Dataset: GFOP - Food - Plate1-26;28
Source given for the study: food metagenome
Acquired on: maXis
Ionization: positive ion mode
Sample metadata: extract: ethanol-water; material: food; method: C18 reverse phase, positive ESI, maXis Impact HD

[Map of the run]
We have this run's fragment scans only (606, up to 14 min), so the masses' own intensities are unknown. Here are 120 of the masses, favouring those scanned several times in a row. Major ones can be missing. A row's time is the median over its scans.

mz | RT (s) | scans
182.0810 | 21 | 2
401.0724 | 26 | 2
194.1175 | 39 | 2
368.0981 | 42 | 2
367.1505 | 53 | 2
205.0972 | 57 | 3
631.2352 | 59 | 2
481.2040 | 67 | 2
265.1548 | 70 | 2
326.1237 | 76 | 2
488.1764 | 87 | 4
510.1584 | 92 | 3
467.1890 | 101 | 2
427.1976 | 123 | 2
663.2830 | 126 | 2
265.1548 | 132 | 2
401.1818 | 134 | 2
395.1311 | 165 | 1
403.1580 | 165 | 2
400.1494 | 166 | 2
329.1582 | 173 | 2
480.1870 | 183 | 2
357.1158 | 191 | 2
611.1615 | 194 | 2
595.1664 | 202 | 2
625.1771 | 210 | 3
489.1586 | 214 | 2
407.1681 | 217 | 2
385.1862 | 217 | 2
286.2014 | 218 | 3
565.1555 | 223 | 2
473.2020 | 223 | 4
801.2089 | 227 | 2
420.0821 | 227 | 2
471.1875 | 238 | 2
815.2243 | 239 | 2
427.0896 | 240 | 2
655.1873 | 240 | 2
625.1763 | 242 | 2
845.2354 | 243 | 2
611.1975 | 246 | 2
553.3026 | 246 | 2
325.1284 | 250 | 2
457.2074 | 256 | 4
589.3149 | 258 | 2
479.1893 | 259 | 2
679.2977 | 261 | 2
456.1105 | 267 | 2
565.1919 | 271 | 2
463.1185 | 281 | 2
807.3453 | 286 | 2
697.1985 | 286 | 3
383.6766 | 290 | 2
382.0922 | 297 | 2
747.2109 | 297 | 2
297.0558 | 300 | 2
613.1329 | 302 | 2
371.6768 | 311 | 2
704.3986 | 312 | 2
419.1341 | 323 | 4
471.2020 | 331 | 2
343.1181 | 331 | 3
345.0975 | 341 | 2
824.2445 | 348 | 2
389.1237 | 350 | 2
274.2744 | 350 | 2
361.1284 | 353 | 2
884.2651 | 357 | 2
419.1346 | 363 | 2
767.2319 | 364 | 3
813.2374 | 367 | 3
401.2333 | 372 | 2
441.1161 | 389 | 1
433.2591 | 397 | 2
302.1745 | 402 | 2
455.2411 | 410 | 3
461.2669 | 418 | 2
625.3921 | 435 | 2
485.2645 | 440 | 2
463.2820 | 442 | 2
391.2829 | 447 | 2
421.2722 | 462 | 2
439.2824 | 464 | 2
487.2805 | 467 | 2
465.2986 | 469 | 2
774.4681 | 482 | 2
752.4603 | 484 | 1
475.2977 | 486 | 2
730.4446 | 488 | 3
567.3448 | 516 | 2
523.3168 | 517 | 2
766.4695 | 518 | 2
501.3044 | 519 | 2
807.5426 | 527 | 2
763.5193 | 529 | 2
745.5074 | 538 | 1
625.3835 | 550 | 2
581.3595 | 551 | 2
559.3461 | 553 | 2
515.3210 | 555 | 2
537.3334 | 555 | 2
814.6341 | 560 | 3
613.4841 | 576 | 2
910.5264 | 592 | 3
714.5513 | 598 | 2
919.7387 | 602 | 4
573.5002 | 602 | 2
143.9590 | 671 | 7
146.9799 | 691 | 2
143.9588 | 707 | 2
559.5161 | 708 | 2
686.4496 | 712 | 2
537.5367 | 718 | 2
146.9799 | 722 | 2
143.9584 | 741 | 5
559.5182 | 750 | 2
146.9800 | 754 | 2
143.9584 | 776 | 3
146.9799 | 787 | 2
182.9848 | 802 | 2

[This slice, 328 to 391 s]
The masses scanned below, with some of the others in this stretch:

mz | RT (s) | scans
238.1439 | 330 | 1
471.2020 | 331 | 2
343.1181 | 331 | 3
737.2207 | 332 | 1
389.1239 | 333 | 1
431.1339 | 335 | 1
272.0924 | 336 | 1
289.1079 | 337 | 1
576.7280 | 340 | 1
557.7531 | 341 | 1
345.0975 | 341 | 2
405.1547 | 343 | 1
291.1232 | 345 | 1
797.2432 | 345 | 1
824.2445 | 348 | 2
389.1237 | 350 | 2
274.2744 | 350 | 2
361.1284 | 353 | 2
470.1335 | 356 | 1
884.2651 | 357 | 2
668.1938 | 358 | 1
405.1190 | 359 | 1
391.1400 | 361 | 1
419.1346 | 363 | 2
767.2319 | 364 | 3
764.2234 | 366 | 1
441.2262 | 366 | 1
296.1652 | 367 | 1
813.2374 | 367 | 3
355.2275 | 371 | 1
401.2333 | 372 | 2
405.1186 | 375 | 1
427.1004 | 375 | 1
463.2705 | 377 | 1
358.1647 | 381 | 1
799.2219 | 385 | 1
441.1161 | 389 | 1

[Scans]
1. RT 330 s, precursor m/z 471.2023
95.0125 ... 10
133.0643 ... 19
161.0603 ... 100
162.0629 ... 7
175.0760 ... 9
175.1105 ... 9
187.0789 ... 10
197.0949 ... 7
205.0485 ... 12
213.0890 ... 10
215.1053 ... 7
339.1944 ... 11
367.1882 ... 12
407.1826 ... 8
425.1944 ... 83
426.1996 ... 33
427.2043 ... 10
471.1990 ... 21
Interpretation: [M+H]+ of C26H30O8: Limonin, CC1(C)OC2CC(=O)OCC23C1CC(=O)C1(C)C3CCC2(C)C(c3ccoc3)OC(=O)C3OC321, or an isomer much like it. Estimated probability 0.96.
Peaks: 95.0125 C5H3O2+; 133.0643 C9H9O+; 161.0603 C10H9O2+; 175.0760 C11H11O2+; 197.0949 C14H13O+; 205.0485 C11H9O4+; 339.1944 C22H27O3+; 425.1944 C25H29O6+ (CH2O2 lost); 471.1990 precursor
Possible structures for C26H30O8 [M+H]+ (probability): Limonin, CC1(C)OC2CC(=O)OCC23C1CC(=O)C1(C)C3CCC2(C)C(c3ccoc3)OC(=O)C3OC321 (0.42); none of these (0.58)

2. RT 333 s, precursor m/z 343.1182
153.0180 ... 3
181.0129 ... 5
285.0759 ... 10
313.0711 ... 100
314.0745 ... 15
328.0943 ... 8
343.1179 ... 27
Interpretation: Level 2: 6-Demethoxytangeretin | C19H18O6 | [M+H]+ | COc1cc(OC)c2c(=O)cc(-c3ccc(OC)cc3)oc2c1OC. Class: Phenylpropanoids and polyketides > Flavonoids.
Peaks: 153.0180 C7H5O4+; 181.0129 C8H5O5+; 285.0759 C16H13O5+ (C3H6O lost); 313.0711 C17H13O6+ (C2H6 lost); 343.1179 precursor

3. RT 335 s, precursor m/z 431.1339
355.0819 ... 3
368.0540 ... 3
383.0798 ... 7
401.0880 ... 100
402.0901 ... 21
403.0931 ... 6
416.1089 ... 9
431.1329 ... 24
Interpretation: C22H23O9+; most likely C22H22O9 as [M+H]+. No structure assigned.

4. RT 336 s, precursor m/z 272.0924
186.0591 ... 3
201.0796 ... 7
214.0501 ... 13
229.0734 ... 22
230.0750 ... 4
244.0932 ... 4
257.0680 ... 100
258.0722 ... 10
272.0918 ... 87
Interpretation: C15H14NO4+; most likely C15H13NO4 as [M+H]+. No structure assigned. Estimated probability 0.97.
Peaks: 214.0501 C12H8NO3+ (C3H6O lost); 229.0734 C13H11NO3+•; 257.0680 C14H11NO4+•; 272.0918 precursor

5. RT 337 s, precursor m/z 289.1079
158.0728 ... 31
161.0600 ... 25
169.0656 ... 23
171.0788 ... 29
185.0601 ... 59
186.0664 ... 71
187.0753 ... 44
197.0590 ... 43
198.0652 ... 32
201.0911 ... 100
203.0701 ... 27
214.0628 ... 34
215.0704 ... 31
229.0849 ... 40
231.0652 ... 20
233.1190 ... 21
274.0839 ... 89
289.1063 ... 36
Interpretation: C16H17O5+; most likely C16H16O5 as [M+H]+. No structure assigned. Estimated probability 0.87.
Peaks: 158.0728 C11H10O+•; 161.0600 C10H9O2+; 169.0656 C12H9O+; 185.0601 C12H9O2+; 186.0664 C12H10O2+•; 187.0753 C12H11O2+; 197.0590 C13H9O2+ (C3H8O3 lost); 201.0911 C13H13O2+ (C3H4O3 lost); 203.0701 C12H11O3+ (C4H6O2 lost); 214.0628 C13H10O3+•; 215.0704 C13H11O3+ (C3H6O2 lost); 229.0849 C14H13O3+ (C2H4O2 lost); 231.0652 C13H11O4+ (C3H6O lost); 274.0839 C15H14O5+•; 289.1063 precursor

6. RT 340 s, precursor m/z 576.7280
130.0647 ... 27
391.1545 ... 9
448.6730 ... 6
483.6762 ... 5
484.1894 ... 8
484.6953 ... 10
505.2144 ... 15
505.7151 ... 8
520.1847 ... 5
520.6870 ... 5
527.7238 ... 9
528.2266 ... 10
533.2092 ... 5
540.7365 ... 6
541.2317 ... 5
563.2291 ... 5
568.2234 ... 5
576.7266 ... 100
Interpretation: Small ions: 130.0647 C9H8N+. No formula scored well. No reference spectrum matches.

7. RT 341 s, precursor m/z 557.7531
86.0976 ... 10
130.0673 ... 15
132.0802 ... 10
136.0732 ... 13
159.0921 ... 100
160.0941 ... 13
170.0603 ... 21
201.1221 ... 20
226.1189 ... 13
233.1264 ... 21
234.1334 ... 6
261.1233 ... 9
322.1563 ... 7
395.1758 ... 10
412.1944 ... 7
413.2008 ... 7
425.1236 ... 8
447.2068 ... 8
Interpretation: Small ions: 159.0921 C10H11N2+, 132.0802 C9H10N+. No formula scored well. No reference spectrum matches.

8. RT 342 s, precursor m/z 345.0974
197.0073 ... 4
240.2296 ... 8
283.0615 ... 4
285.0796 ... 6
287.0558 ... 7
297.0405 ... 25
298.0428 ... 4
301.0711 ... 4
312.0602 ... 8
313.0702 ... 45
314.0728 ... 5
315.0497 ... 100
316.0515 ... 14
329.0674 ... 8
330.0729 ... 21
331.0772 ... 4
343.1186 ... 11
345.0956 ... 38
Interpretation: C18H17O7+; most likely C18H16O7 as [M+H]+. No structure assigned. Estimated probability 0.96. Class: Flavonoids.
Peaks: 287.0558 C15H11O6+ (C3H6O lost); 313.0702 C17H13O6+ (CH4O lost); 315.0497 C16H11O7+ (C2H6 lost); 330.0729 C17H14O7+•; 345.0956 precursor

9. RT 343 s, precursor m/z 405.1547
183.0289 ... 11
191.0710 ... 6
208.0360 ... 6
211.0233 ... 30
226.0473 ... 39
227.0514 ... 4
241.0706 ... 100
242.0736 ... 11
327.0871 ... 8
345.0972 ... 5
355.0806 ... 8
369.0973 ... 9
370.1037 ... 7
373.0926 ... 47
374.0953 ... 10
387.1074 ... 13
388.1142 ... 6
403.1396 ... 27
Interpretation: C21H25O8+; most likely C21H24O8 as [M+H]+. No structure assigned. Estimated probability 0.96.
Peaks: 183.0289 C8H7O5+; 191.0710 C11H11O3+; 211.0233 C9H7O6+; 226.0473 C10H10O6+•; 241.0706 C11H13O6+; 327.0871 C18H15O6+; 345.0972 C18H17O7+ (C3H8O lost)
Possible structures for C21H24O8 [M+H]+ (probability): Citromitin, COc1ccc(C2CC(=O)c3c(OC)c(OC)c(OC)c(OC)c3O2)cc1OC (0.31); COc1c(C)cc(C2CC(=O)c3c(OC)c(OC)c(OC)c(OC)c3O2)cc1O (0.05); COc1ccc(C=CC(=O)c2c(O)c(OC)c(OC)c(OC)c2OC)cc1OC (0.05); none of these (0.59)

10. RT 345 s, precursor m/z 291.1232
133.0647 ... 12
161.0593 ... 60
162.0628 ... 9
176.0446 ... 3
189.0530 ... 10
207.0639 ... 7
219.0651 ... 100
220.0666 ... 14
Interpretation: C16H19O5+; most likely C16H18O5 as [M+H]+. No structure assigned. Estimated probability 0.84. Class: Coumarins and derivatives.
Peaks: 133.0647 C9H9O+; 161.0593 C10H9O2+; 219.0651 C12H11O4+ (C4H8O lost)
Possible structures (probability): Isosibiricin, COc1cc(OC)c2ccc(=O)oc2c1CC(=O)C(C)C as [M+H]+ (0.20); Sibiricin, COc1cc(OC)c2ccc(=O)oc2c1CC1OC1(C)C as [M+H]+ (0.04); Isomexoticin, COc1cc(OC)c2ccc(=O)oc2c1CC(O)C(C)(C)O as [M+H-H2O]+ (0.03); none of these (0.73)

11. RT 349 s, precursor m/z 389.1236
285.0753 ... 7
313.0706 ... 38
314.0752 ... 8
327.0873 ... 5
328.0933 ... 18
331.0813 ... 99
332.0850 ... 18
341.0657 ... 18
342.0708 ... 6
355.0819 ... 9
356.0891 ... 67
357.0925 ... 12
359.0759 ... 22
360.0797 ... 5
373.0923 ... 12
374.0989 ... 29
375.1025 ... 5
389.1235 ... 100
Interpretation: Level 3: C20H20O8 | [M+H]+ | Artemetin or isomer | COc1ccc(-c2oc3cc(OC)c(OC)c(O)c3c(=O)c2OC)cc1OC. (Phenylpropanoids and polyketides > Flavonoids).
Peaks: 285.0753 C16H13O5+; 313.0706 C17H13O6+ (C3H8O2 lost); 327.0873 C18H15O6+ (C2H6O2 lost); 328.0933 C18H16O6+•; 331.0813 C17H15O7+ (C3H6O lost); 341.0657 C18H13O7+; 355.0819 C19H15O7+; 356.0891 C19H16O7+•; 359.0759 C18H15O8+ (C2H6 lost); 373.0923 C19H17O8+ (CH4 lost); 374.0989 C19H18O8+•; 389.1235 precursor

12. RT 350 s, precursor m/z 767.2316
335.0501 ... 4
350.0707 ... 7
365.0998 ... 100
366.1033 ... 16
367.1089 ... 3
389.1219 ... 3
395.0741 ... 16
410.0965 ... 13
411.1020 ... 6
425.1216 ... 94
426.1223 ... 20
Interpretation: The ion is C40H40NaO14+. Estimated probability 0.96.
Peaks: 365.0998 C19H18NaO6+; 395.0741 C19H16NaO8+; 410.0965 C20H19NaO8+•
Possible structures for C20H20O7 [2M+Na]+ (probability): Tangeritin, COc1ccc(-c2cc(=O)c3c(OC)c(OC)c(OC)c(OC)c3o2)cc1 (0.17); none of these (0.83)

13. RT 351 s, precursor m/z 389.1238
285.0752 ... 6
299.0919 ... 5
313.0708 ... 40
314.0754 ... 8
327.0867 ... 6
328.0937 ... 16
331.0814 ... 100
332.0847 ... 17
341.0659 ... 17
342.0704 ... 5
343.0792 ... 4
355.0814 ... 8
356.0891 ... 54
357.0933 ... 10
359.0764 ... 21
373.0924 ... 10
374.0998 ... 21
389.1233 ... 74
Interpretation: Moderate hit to Artemetin, COc1ccc(-c2oc3cc(OC)c(OC)c(O)c3c(=O)c2OC)cc1OC; C20H20O8 as [M+H]+. The formula is firmer than the structure. Belongs to Flavonoids.
Peaks: 285.0752 C16H13O5+; 299.0919 C17H15O5+ (C3H6O3 lost); 313.0708 C17H13O6+ (C3H8O2 lost); 327.0867 C18H15O6+ (C2H6O2 lost); 328.0937 C18H16O6+•; 331.0814 C17H15O7+ (C3H6O lost); 341.0659 C18H13O7+; 355.0814 C19H15O7+; 356.0891 C19H16O7+•; 359.0764 C18H15O8+ (C2H6 lost); 373.0924 C19H17O8+ (CH4 lost); 374.0998 C19H18O8+•; 389.1233 precursor

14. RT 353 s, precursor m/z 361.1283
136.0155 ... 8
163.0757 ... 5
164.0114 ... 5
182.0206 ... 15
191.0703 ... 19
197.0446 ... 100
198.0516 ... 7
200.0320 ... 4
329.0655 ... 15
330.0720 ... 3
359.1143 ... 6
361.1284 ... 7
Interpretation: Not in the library, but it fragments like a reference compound (COc1ccc(C=CC(=O)c2ccc(OC)cc2OC)c(OC)c1) offset by +31.9898 = +O2. Ion C19H21O7+, neutral C19H20O7. Treat the relationship as a lead only.
Peaks: 163.0757 C10H11O2+; 182.0206 C8H6O5+•; 191.0703 C11H11O3+; 197.0446 C9H9O5+; 361.1284 precursor

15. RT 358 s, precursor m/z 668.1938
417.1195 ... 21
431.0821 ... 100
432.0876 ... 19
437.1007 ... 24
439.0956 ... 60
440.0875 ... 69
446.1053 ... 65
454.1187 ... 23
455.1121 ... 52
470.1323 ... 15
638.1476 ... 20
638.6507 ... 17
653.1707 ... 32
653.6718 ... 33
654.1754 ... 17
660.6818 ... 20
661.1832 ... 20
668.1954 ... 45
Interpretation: Ranked ion formulas (unconfirmed): C28H34N3O16+ 0.43. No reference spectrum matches.

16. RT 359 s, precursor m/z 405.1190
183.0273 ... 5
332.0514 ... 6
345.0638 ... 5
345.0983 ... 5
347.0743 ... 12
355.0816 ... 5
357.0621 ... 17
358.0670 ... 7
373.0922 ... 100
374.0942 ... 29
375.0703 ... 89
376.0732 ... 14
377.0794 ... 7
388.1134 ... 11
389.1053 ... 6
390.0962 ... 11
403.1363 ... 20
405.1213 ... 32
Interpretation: C20H21O9+; most likely C20H20O9 as [M+H]+. No structure assigned. Estimated probability 0.96. Class: Flavonoids.
Peaks: 355.0816 C19H15O7+; 373.0922 C19H17O8+ (CH4O lost); 375.0703 C18H15O9+ (C2H6 lost); 388.1134 C20H20O8+•; 405.1213 precursor

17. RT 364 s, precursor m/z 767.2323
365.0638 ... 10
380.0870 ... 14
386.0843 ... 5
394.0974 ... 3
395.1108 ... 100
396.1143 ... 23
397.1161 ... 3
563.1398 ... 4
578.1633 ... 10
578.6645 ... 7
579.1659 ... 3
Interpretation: The ion is C40H40NaO14+. Estimated probability 1.00. Class: Flavonoids.
Peaks: 380.0870 C19H17NaO7+•; 563.1398 C26H27O14+

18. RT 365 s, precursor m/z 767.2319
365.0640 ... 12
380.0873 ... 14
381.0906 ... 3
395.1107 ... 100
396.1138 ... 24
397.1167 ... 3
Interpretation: The ion is C40H40NaO14+. Estimated probability 1.00. Class: Flavonoids.

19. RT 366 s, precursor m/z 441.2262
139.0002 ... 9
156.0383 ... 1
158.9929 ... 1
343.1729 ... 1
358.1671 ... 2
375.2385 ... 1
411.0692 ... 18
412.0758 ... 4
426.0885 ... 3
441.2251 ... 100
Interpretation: Ion formula probably C24H34NaO6+. This ion alone may not settle the call.

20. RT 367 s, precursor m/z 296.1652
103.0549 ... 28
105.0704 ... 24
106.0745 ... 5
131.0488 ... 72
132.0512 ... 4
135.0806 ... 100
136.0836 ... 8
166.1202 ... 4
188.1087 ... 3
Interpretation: The ion is C19H22NO2+. Estimated probability 1.00. Class: Cinnamic acids and derivatives.
Peaks: 103.0549 C8H7+; 105.0704 C8H9+; 131.0488 C9H7O+; 135.0806 C9H11O+

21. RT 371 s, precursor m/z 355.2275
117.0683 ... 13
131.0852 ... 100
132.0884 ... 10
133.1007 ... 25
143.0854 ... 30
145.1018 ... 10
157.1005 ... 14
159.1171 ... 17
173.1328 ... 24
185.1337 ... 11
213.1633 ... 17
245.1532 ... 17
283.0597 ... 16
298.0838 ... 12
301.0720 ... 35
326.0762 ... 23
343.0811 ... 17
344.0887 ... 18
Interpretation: Small ions: 173.1328 C13H17+, 159.1171 C12H15+, 157.1005 C12H13+, 143.0854 C11H11+, 133.1007 C10H13+, 131.0852 C10H11+. No formula scored well. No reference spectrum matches.

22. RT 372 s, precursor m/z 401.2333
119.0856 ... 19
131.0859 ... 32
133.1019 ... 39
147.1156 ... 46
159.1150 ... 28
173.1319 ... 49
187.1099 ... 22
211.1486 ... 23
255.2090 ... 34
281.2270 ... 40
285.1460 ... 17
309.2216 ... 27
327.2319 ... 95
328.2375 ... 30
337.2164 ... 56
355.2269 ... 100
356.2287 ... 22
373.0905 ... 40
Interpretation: The ion is C24H33O5+. Estimated probability 1.00.
Peaks: 119.0856 C9H11+; 131.0859 C10H11+; 133.1019 C10H13+; 173.1319 C13H17+; 211.1486 C16H19+; 281.2270 C21H29+; 309.2216 C22H29O+ (C2H4O4 lost); 327.2319 C22H31O2+ (C2H2O3 lost); 337.2164 C23H29O2+ (CH2O2 + H2O lost); 355.2269 C23H31O3+ (CH2O2 lost)
Possible structures (probability): CC(C)C1=CC23CCC4C(C)(C(=O)O)CCCC4(C)C2CC1C1C(=O)OC(=O)C13 as [M+H]+ (0.09); CC(C)C1=CC23CCC4C(C)(C(=O)O)CCCC4(C)C2CC1C(C(=O)O)C3C(=O)O as [M+H-H2O]+ (0.09); none of these (0.82)

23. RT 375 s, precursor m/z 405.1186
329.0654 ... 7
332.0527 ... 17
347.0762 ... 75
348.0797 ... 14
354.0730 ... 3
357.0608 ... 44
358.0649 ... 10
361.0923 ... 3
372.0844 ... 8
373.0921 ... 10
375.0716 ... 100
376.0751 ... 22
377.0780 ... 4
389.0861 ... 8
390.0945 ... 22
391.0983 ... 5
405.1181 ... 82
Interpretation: C20H21O9+; most likely C20H20O9 as [M+H]+. No structure assigned. Estimated probability 0.98. Class: Flavonoids.
Peaks: 329.0654 C17H13O7+ (C3H8O2 lost); 332.0527 C16H12O8+•; 347.0762 C17H15O8+ (C3H6O lost); 357.0608 C18H13O8+; 373.0921 C19H17O8+ (CH4O lost); 375.0716 C18H15O9+ (C2H6 lost); 389.0861 C19H17O9+ (CH4 lost); 390.0945 C19H18O9+•; 405.1181 precursor

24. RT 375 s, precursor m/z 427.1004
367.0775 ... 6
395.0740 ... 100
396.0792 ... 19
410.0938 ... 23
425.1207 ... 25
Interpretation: Elutes with scan 23, and together they fit one molecule, C20H20O9, as [M+H]+ there and [M+Na]+ here. So this ion is probably C20H20NaO9+.
Peaks: 367.0775 C18H16NaO7+ (C2H4O2 lost); 395.0740 C19H16NaO8+ (CH4O lost)

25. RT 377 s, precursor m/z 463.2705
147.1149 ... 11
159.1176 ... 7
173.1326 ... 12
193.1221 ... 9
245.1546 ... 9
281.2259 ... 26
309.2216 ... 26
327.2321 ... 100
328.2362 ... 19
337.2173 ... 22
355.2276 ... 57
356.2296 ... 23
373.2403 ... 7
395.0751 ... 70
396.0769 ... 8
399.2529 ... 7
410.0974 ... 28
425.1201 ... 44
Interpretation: Small ions: 173.1326 C13H17+. No formula scored well. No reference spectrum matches.

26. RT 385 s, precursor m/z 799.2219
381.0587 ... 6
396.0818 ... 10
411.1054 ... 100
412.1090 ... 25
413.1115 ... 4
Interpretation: The ion is C40H40NaO16+. Estimated probability 0.98. Class: Flavonoids.
Peaks: 396.0818 C19H17NaO8+•

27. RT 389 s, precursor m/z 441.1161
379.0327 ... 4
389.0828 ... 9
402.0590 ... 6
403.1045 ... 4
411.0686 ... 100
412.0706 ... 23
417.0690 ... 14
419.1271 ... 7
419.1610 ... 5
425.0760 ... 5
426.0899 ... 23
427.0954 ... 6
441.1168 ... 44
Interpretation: C21H22NaO9+; most likely C21H22O9 as [M+Na]+. No structure assigned. Estimated probability 0.94. Class: Flavonoids.
Peaks: 389.0828 C17H18NaO9+ (C4H4 lost); 411.0686 C19H16NaO9+ (C2H6 lost); 441.1168 precursor
Possible structures for C21H22O9 [M+Na]+ (probability): Natsudaidain, COc1ccc(-c2oc3c(OC)c(OC)c(OC)c(OC)c3c(=O)c2O)cc1OC (0.16); Gardenin A, COc1cc(-c2cc(=O)c3c(O)c(OC)c(OC)c(OC)c3o2)cc(OC)c1OC (0.04); COc1ccc(-c2oc3c(OC)c(OC)c(OC)c(O)c3c(=O)c2OC)cc1OC (0.04); none of these (0.76)

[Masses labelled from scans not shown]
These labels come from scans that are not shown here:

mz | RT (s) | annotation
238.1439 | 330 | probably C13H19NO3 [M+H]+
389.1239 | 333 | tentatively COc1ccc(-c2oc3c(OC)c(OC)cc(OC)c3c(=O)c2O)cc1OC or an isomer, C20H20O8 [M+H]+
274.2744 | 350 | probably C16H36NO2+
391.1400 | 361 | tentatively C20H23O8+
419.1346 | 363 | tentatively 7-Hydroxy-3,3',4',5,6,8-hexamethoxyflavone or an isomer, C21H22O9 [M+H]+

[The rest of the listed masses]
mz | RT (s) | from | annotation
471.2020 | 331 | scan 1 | Limonin or an isomer, C26H30O8 [M+H]+
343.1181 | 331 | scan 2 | putatively 6-Demethoxytangeretin, C19H18O6 [M+H]+
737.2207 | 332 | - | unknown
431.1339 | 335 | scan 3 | probably C22H22O9 [M+H]+
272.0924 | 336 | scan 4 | probably C15H13NO4 [M+H]+
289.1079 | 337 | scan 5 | probably C16H16O5 [M+H]+
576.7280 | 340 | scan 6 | unknown
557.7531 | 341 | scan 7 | unknown
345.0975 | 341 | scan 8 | probably C18H16O7 [M+H]+
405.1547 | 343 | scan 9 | probably C21H24O8 [M+H]+
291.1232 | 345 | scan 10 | probably C16H18O5 [M+H]+
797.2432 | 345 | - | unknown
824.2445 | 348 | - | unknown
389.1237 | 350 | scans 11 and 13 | tentatively Artemetin or an isomer, C20H20O8 [M+H]+
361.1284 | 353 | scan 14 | C19H21O7+
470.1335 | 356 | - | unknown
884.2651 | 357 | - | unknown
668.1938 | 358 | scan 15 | unknown
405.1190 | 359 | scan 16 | probably C20H20O9 [M+H]+
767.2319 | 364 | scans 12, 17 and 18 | C40H40NaO14+
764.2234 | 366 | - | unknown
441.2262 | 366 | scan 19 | tentatively C24H34NaO6+
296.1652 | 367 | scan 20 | C19H22NO2+
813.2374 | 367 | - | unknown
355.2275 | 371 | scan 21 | unknown
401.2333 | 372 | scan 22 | C24H33O5+
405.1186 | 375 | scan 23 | probably C20H20O9 [M+H]+
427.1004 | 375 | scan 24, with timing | probably [M+Na]+ of the molecule that gives 405.1186 (C20H20O9)
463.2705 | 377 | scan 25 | unknown
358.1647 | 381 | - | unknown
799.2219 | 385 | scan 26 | C40H40NaO16+
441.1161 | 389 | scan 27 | probably C21H22O9 [M+Na]+

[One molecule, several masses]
- At 375 s, 2 masses probably come from one molecule, C20H20O9: 405.1186 [M+H]+ and 427.1004 [M+Na]+.